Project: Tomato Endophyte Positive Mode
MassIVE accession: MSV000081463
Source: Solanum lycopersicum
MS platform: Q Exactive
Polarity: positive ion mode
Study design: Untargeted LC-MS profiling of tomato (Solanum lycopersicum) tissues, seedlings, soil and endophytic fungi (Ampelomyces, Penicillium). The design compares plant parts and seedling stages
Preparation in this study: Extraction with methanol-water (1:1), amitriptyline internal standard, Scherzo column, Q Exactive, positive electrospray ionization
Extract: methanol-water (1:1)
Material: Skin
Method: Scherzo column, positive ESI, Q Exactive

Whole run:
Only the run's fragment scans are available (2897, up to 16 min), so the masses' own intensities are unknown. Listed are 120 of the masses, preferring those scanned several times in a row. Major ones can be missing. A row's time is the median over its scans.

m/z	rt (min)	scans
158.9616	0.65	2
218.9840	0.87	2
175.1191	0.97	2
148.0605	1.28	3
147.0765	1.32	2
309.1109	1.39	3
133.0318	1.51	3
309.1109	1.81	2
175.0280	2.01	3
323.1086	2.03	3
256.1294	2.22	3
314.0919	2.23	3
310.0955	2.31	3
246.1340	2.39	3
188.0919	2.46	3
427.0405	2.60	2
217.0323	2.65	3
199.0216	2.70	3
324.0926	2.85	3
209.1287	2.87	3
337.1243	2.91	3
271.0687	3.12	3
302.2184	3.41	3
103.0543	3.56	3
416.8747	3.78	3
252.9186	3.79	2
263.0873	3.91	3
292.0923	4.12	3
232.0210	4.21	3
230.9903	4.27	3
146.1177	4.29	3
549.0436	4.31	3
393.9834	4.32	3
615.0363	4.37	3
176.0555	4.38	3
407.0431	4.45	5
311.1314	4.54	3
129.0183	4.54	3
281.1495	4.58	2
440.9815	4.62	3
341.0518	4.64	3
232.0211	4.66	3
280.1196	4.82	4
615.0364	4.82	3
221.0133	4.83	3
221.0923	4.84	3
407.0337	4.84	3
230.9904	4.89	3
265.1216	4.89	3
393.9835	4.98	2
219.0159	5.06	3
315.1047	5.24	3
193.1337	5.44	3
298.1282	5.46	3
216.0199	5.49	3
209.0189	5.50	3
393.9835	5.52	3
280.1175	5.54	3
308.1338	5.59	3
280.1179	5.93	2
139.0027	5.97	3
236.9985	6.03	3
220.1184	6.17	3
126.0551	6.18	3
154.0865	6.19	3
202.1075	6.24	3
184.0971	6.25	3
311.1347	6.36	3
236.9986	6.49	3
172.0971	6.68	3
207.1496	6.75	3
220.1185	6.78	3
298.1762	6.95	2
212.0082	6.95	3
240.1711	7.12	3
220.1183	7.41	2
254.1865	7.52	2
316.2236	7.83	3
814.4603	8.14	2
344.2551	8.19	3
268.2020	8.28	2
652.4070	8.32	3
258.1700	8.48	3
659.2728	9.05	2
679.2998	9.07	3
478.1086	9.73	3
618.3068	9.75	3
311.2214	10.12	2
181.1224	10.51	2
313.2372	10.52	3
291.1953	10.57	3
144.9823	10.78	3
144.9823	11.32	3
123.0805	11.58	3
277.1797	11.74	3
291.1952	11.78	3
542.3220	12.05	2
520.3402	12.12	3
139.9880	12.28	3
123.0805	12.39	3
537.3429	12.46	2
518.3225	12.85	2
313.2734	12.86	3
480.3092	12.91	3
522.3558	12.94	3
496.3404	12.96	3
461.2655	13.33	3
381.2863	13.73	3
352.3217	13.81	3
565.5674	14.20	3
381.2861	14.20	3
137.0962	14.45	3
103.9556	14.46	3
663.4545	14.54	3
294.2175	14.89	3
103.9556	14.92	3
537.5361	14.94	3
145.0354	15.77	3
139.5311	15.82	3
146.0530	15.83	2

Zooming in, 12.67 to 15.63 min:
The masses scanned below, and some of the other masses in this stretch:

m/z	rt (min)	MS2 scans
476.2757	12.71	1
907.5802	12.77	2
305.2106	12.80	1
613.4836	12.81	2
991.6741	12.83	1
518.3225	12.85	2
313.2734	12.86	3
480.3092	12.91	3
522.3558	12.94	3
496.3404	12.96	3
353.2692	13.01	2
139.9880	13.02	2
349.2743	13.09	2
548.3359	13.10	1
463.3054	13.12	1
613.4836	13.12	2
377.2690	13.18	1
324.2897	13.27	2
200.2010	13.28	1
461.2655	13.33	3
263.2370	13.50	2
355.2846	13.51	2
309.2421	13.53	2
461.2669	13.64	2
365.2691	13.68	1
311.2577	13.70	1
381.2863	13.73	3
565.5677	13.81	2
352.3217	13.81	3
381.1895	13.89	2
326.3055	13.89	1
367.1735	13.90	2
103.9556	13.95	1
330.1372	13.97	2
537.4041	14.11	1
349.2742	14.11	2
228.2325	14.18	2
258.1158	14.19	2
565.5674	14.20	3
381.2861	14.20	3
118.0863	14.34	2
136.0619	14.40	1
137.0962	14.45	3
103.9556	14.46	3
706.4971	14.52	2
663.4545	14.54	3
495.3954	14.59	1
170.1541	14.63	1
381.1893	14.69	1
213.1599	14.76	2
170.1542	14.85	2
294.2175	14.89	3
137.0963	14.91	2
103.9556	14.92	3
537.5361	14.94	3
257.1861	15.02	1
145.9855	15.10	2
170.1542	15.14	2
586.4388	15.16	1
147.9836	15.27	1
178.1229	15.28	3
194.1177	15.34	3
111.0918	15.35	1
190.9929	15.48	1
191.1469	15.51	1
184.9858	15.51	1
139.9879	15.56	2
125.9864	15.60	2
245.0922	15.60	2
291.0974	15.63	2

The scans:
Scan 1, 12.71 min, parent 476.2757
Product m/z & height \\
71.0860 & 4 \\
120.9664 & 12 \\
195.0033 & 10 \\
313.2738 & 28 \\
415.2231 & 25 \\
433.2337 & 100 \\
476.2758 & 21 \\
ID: LPE 16:0, C21H44NO7P, [M+Na]+ (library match). (lysophosphatidylethanolamine).
Peak formulas, by exact mass: 71.0860: C5H11+ | 195.0033: C3H9NaO6P+ | 313.2738: C19H37O3+ | 415.2231: C19H37NaO6P+ (loss of C2H7NO) | 433.2337: C19H39NaO7P+ (loss of C2H5N) | 476.2758: C21H44NNaO7P+ (precursor)

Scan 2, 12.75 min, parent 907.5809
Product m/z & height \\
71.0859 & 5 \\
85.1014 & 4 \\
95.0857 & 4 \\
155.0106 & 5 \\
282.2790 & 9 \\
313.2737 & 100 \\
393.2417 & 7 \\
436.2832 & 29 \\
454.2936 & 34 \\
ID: Elutes with scan 1, and the two masses fit one molecule, C21H44NO7P, as [M+Na]+ there and [2M+H]+ here. So this ion is probably C42H89N2O14P2+.
Peak formulas, by exact mass: 71.0859: C5H11+ | 85.1014: C6H13+ | 95.0857: C7H11+ | 155.0106: C3H8O5P+ | 282.2790: C18H36NO+ | 313.2737: C19H37O3+ | 436.2832: C21H43NO6P+ | 454.2936: C21H45NO7P+

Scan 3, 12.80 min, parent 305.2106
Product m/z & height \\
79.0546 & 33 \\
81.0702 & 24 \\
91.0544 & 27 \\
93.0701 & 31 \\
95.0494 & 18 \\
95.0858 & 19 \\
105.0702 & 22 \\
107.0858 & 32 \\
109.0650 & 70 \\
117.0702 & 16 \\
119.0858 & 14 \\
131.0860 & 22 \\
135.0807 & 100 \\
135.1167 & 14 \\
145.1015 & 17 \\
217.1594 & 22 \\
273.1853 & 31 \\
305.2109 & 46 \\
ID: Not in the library, but it fragments like nandrolone (CC12CCC3C4=C(CCC3C1CCC2O)CC(=O)CC4) offset by +30.0106 = +CH2O. Ion C19H29O3+, neutral C19H28O3. The link is tentative.
Peak formulas, by exact mass: 79.0546: C6H7+ | 81.0702: C6H9+ | 91.0544: C7H7+ | 93.0701: C7H9+ | 95.0858: C7H11+ | 105.0702: C8H9+ | 107.0858: C8H11+ | 109.0650: C7H9O+ | 117.0702: C9H9+ | 119.0858: C9H11+ | 131.0860: C10H11+ | 135.0807: C9H11O+ | 135.1167: C10H15+ | 145.1015: C11H13+ | 217.1594: C15H21O+ (loss of C4H8O2) | 305.2109: C19H29O3+ (precursor)

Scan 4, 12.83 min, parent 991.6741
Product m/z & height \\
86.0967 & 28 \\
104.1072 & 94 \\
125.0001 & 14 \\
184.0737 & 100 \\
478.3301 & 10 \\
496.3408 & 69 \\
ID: Ion formula C48H101N2O14P2+; adduct and structure open. (p = 0.98). Likely class: Glycerophospholipids.
Peak formulas, by exact mass: 86.0967: C5H12N+ | 104.1072: C5H14NO+ | 125.0001: C2H6O4P+ | 184.0737: C5H15NO4P+

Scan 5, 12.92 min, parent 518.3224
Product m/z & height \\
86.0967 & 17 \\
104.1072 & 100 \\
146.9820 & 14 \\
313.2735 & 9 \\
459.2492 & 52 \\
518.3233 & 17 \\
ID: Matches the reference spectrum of LPC 16:0: C24H50NO7P, ion [M+Na]+. The spectrum gives chain length, not branching or attachment site. Compound class: lysophosphatidylcholine.
Peak formulas, by exact mass: 86.0967: C5H12N+ | 104.1072: C5H14NO+ | 146.9820: C2H5NaO4P+ | 313.2735: C19H37O3+ | 459.2492: C21H41NaO7P+ (loss of C3H9N) | 518.3233: C24H50NNaO7P+ (precursor)

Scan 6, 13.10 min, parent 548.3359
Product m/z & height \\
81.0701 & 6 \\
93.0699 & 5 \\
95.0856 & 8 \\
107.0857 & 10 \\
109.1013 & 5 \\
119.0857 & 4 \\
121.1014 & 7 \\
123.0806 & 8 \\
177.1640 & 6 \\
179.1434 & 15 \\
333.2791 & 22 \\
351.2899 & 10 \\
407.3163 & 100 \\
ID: Ion formula C27H51NO8P+; adduct and structure open. (p = 1.00). Likely class: Glycerophospholipids.
Peak formulas, by exact mass: 81.0701: C6H9+ | 93.0699: C7H9+ | 95.0856: C7H11+ | 107.0857: C8H11+ | 109.1013: C8H13+ | 119.0857: C9H11+ | 121.1014: C9H13+ | 123.0806: C8H11O+ | 177.1640: C13H21+ | 179.1434: C12H19O+ | 333.2791: C22H37O2+ | 351.2899: C22H39O3+ | 407.3163: C25H43O4+

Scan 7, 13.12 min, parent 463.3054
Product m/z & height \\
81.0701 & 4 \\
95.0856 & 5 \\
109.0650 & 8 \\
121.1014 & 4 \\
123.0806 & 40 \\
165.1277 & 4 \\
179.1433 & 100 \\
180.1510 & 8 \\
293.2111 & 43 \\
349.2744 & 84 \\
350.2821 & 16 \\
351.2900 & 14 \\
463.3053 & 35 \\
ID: Ion formula C27H43O6+; adduct and structure open. (p = 0.96). Likely class: Fatty Acyls.
Peak formulas, by exact mass: 81.0701: C6H9+ | 95.0856: C7H11+ | 109.0650: C7H9O+ | 121.1014: C9H13+ | 123.0806: C8H11O+ | 165.1277: C11H17O+ | 179.1433: C12H19O+ | 293.2111: C18H29O3+ | 349.2744: C22H37O3+ | 350.2821: C22H38O3+• | 351.2900: C22H39O3+ | 463.3053: C27H43O6+ (precursor)

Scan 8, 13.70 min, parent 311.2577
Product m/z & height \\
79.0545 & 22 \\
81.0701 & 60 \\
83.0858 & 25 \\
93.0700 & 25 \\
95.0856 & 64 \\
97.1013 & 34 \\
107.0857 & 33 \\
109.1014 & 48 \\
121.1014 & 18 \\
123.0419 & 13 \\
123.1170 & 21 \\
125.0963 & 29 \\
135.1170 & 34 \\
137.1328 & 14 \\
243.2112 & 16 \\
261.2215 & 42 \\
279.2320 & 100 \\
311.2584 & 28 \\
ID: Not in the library, but it fragments like FA 18:2;O offset by +14.0157 = +CH2. So [M+H]+ of C19H34O3. Likely change: one more CH2 (methylated form or homolog). The formula is firmer than the structure.
Peak formulas, by exact mass: 79.0545: C6H7+ | 81.0701: C6H9+ | 83.0858: C6H11+ | 93.0700: C7H9+ | 95.0856: C7H11+ | 97.1013: C7H13+ | 107.0857: C8H11+ | 109.1014: C8H13+ | 121.1014: C9H13+ | 123.1170: C9H15+ | 125.0963: C8H13O+ | 135.1170: C10H15+ | 137.1328: C10H17+ | 243.2112: C18H27+ | 261.2215: C18H29O+ | 279.2320: C18H31O2+ (loss of CH4O) | 311.2584: C19H35O3+ (precursor)

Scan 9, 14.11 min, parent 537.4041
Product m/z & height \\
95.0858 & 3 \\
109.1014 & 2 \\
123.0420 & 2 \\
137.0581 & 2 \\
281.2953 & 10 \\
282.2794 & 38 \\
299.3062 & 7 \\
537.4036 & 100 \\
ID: By mass alone: 109.1014 C8H13+, 95.0858 C7H11+.

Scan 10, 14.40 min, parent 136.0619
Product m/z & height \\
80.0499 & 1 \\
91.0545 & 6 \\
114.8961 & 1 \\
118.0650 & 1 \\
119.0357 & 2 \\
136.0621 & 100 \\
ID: Ion formula C5H6N5+; adduct and structure open.

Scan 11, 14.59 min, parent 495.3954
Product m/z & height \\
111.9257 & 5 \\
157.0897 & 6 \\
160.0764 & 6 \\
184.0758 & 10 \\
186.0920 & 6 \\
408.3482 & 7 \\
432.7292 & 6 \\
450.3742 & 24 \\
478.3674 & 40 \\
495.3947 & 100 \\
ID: Best ion formula, uncertain: C32H51N2O2+. (p = 0.81).
Peak formulas, by exact mass: 157.0897: C11H11N+• | 160.0764: C10H10NO+ | 184.0758: C12H10NO+ | 186.0920: C12H12NO+ | 450.3742: C31H48NO+ (loss of CH3NO) | 478.3674: C32H48NO2+ (loss of NH3) | 495.3947: C32H51N2O2+ (precursor)

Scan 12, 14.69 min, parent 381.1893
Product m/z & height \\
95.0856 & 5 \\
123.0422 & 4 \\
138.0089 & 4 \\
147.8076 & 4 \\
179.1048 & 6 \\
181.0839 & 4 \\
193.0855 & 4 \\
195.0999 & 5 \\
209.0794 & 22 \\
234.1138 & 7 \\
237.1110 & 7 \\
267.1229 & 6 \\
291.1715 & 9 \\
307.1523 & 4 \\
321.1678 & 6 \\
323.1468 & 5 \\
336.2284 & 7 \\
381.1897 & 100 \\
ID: Best ion formula, uncertain: C18H30NaO7+. (p = 0.55).
Peak formulas, by exact mass: 95.0856: C7H11+ | 123.0422: C5H8NaO2+ | 179.1048: C9H16NaO2+ | 181.0839: C8H14NaO3+ | 193.0855: C11H13O3+ | 195.0999: C9H16NaO3+ | 209.0794: C9H14NaO4+ | 237.1110: C11H18NaO4+ | 267.1229: C14H19O5+ | 307.1523: C15H24NaO5+ (loss of C3H6O2) | 321.1678: C16H26NaO5+ (loss of C2H4O2) | 323.1468: C15H24NaO6+ (loss of C3H6O) | 381.1897: C18H30NaO7+ (precursor)

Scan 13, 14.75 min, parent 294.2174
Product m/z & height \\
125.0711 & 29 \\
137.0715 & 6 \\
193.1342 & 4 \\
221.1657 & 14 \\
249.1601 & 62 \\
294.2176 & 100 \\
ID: Ranked ion formulas (unconfirmed): C16H28N3O2+ 0.76. If C16H28N3O2+: fragment formulas: 249.1601 C14H21N2O2+, 221.1657 C13H21N2O+, 193.1342 C11H17N2O+, 137.0715 C7H9N2O+, 125.0711 C6H9N2O+. Neutral losses: C2H7N to 249.1601.

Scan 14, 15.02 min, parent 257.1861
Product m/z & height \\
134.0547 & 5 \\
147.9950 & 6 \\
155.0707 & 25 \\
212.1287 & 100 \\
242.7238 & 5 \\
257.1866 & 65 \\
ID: Best ion formula, uncertain: C13H25N2O3+. (p = 0.51).
Peak formulas, by exact mass: 155.0707: C8H11O3+ | 212.1287: C11H18NO3+ (loss of C2H7N) | 257.1866: C13H25N2O3+ (precursor)

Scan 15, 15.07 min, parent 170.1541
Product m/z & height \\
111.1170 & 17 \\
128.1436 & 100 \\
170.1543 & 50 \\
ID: Likely formula C10H19NO ([M+H]+, ion C10H20NO+). (p = 0.90).
Structure candidates for C10H19NO [M+H]+, most likely first: 1-(azonan-1-yl)ethanone, CC(=O)N1CCCCCCCC1, p=12% | not listed, p=88%
Peak formulas, by exact mass: 111.1170: C8H15+ (loss of C2H5NO) | 128.1436: C8H18N+ (loss of C2H2O) | 170.1543: C10H20NO+ (precursor)

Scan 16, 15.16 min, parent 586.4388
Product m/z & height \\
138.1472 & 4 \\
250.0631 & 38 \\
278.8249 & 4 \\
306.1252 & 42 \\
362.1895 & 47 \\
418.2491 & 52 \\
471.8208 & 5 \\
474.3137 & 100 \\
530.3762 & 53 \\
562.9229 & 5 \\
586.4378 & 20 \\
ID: Likely formula C36H60NO3P ([M+H]+, ion C36H61NO3P+). (p = 0.80). Likely class: Benzene and substituted derivatives.
Structure candidates for C36H60NO3P [M+H]+, most likely first: CCCCN(CCCC)P(=O)(Oc1ccc(C(C)(C)C)cc1C(C)(C)C)Oc1ccc(C(C)(C)C)cc1C(C)(C)C (in silico), p=11% | CC(C)(C)c1cc(C(C)(C)C)c(OP(N)(=O)Oc2c(C(C)(C)C)cc(C(C)(C)C)cc2C(C)(C)C)c(C(C)(C)C)c1 (in silico), p=3% | not listed, p=86%
Peak formulas, by exact mass: 250.0631: C12H13NO3P+ | 306.1252: C16H21NO3P+ | 362.1895: C20H29NO3P+ | 474.3137: C28H45NO3P+ | 530.3762: C32H53NO3P+ (loss of C4H8) | 586.4378: C36H61NO3P+ (precursor)

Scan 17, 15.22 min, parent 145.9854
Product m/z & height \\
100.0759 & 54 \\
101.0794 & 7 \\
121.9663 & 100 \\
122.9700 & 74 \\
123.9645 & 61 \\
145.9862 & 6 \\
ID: Likely inorganic or metal-containing ion. (p = 0.80)

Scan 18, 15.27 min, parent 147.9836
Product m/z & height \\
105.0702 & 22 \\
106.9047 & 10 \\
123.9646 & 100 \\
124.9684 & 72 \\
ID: Likely inorganic or metal-containing ion. (p = 0.80)

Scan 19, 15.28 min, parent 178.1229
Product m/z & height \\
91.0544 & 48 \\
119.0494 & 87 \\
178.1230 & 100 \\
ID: Ion formula C11H16NO+; adduct and structure open. (p = 1.00).
Structure candidates for C11H16NO [M]+, most likely first: trimethyl(phenacyl)azanium, C[N+](C)(C)CC(=O)c1ccccc1, p=28% | (2-formylphenyl)methyl-trimethylazanium, C[N+](C)(C)Cc1ccccc1C=O, p=18% | [(E)-2-(4-hydroxyphenyl)ethenyl]-trimethylazanium, C[N+](C)(C)C=Cc1ccc(O)cc1, p=13% | trimethyl-(4-methylbenzoyl)azanium, Cc1ccc(C(=O)[N+](C)(C)C)cc1, p=5% | not listed, p=36%
Peak formulas, by exact mass: 91.0544: C7H7+ (loss of C4H9NO) | 119.0494: C8H7O+ (loss of C3H9N) | 178.1230: C11H16NO+ (precursor)

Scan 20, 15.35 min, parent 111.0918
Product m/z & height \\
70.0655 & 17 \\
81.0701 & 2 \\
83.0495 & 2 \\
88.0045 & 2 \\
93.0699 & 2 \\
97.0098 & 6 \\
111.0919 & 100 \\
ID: Ion formula C6H11N2+; adduct and structure open. A better scan would help confirm this. (p = 0.97).
Peak formulas, by exact mass: 70.0655: C4H8N+ (loss of C2H3N) | 111.0919: C6H11N2+ (precursor)

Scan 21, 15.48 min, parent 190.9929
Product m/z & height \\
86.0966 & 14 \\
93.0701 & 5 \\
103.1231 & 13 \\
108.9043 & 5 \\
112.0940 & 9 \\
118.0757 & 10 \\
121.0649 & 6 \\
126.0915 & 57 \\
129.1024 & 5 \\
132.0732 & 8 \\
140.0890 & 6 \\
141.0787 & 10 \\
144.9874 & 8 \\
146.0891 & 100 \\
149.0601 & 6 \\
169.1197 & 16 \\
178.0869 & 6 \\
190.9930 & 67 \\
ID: Likely inorganic or metal-containing ion. A better scan would help confirm this. (p = 0.78)

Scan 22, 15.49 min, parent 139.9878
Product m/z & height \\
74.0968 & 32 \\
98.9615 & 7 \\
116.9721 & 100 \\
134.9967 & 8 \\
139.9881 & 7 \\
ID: Likely inorganic or metal-containing ion. A better scan would help confirm this. (p = 0.78)

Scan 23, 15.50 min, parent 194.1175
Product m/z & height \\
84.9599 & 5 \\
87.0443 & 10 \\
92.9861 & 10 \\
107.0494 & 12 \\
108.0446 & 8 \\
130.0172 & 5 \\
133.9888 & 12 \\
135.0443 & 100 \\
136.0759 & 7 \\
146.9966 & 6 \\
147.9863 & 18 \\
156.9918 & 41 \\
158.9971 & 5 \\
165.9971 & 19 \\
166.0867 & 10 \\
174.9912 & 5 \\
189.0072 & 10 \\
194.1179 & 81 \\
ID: Best ion formula, uncertain: C11H16NO2+. (p = 0.70).
Peak formulas, by exact mass: 87.0443: C4H7O2+ | 107.0494: C7H7O+ (loss of C4H9NO) | 108.0446: C6H6NO+ (loss of C5H10O) | 135.0443: C8H7O2+ (loss of C3H9N) | 136.0759: C8H10NO+ (loss of C3H6O) | 166.0867: C9H12NO2+ (loss of C2H4) | 194.1179: C11H16NO2+ (precursor)

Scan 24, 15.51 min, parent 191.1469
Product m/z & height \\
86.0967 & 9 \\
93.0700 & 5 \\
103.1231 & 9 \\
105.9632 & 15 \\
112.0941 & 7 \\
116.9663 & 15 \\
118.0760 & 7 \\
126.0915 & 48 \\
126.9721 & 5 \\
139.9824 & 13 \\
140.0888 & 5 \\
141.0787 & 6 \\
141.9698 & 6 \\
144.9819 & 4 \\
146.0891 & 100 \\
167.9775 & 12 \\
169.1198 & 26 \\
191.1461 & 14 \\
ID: Neutral losses: C2H7N to 146.0891.

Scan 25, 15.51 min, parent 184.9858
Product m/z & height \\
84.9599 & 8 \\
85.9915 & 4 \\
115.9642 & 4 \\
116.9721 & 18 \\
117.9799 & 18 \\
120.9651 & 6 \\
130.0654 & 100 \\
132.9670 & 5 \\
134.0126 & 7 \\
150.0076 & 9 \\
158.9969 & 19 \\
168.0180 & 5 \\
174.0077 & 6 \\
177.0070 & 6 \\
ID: Likely inorganic or metal-containing ion. A better scan would help confirm this. (p = 0.78)

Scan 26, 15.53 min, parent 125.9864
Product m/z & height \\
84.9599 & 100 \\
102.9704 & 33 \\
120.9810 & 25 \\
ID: Probably not a sample metabolite as such: calcium adduct ion, CaC3H4NO2+. (p = 0.65)

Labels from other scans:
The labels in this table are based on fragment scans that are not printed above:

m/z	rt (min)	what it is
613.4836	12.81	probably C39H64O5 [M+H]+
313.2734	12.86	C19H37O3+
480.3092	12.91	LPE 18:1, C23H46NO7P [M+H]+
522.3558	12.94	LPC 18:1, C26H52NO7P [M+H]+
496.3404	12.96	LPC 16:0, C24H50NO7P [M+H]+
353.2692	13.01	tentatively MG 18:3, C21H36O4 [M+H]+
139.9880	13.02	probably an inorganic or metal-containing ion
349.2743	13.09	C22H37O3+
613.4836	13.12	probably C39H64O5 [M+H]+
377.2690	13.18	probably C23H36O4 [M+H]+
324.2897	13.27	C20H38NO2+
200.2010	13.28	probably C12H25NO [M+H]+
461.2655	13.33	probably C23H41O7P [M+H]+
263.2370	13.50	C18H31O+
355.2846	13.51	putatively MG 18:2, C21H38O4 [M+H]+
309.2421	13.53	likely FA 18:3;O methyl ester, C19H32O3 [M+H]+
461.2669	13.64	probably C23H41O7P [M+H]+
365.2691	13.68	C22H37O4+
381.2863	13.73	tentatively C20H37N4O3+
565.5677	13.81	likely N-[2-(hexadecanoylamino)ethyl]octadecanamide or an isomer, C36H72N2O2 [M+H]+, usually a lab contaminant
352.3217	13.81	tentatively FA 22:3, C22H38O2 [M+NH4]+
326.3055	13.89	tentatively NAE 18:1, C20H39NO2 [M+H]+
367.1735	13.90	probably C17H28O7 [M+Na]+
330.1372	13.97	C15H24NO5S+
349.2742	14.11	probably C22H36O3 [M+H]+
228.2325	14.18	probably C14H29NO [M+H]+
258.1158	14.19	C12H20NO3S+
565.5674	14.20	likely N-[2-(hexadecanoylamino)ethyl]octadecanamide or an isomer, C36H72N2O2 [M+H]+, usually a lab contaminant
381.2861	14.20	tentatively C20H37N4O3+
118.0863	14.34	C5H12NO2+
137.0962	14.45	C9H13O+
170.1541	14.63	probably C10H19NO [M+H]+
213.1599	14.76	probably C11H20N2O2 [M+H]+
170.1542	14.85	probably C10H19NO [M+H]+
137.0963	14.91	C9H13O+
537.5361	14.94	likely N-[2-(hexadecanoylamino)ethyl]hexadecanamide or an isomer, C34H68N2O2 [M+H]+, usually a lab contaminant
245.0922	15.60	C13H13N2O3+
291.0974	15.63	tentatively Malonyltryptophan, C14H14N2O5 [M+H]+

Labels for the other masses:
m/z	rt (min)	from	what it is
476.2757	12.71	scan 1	putatively LPE 16:0, C21H44NO7P [M+Na]+
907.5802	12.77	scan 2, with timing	probably [2M+H]+ of the molecule that gives 476.2757 (putatively LPE 16:0)
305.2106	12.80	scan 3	C19H29O3+
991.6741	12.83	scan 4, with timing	probably [2M+H]+ of the molecule that gives 518.3225 (putatively LPC 16:0)
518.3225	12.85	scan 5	putatively LPC 16:0, C24H50NO7P [M+Na]+
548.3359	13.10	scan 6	C27H51NO8P+
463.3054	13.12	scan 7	C27H43O6+
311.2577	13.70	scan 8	probably C19H34O3 [M+H]+
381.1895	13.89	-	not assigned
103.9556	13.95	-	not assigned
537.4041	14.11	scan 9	not assigned
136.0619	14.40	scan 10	probably C5H6N5+
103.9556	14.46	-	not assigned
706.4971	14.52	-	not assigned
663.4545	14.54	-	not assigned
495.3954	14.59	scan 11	tentatively C32H51N2O2+
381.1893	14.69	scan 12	tentatively C18H30NaO7+
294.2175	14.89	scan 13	not assigned
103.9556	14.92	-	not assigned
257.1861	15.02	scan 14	tentatively C13H25N2O3+
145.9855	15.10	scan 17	probably an inorganic or metal-containing ion
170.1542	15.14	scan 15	probably C10H19NO [M+H]+
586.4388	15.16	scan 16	probably C36H60NO3P [M+H]+
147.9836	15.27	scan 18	probably an inorganic or metal-containing ion
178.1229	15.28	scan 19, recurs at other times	C11H16NO+ (perhaps background, or a peak's tail)
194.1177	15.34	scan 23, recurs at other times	tentatively C11H16NO2+ (perhaps background, or a peak's tail)
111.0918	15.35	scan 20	probably C6H11N2+
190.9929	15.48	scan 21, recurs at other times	probably an inorganic or metal-containing ion (perhaps background, or a peak's tail)
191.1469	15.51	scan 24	not assigned
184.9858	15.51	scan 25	probably an inorganic or metal-containing ion
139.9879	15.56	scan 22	probably an inorganic or metal-containing ion
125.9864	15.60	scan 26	probably a calcium adduct ion

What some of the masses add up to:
- At 12.71 min, 2 masses probably come from one molecule, putatively LPE 16:0 (C21H44NO7P): 476.2757 [M+Na]+ and 907.5802 [2M+H]+.
- At 12.85 min, 2 masses probably come from one molecule, putatively LPC 16:0 (C24H50NO7P): 518.3225 [M+Na]+ and 991.6741 [2M+H]+.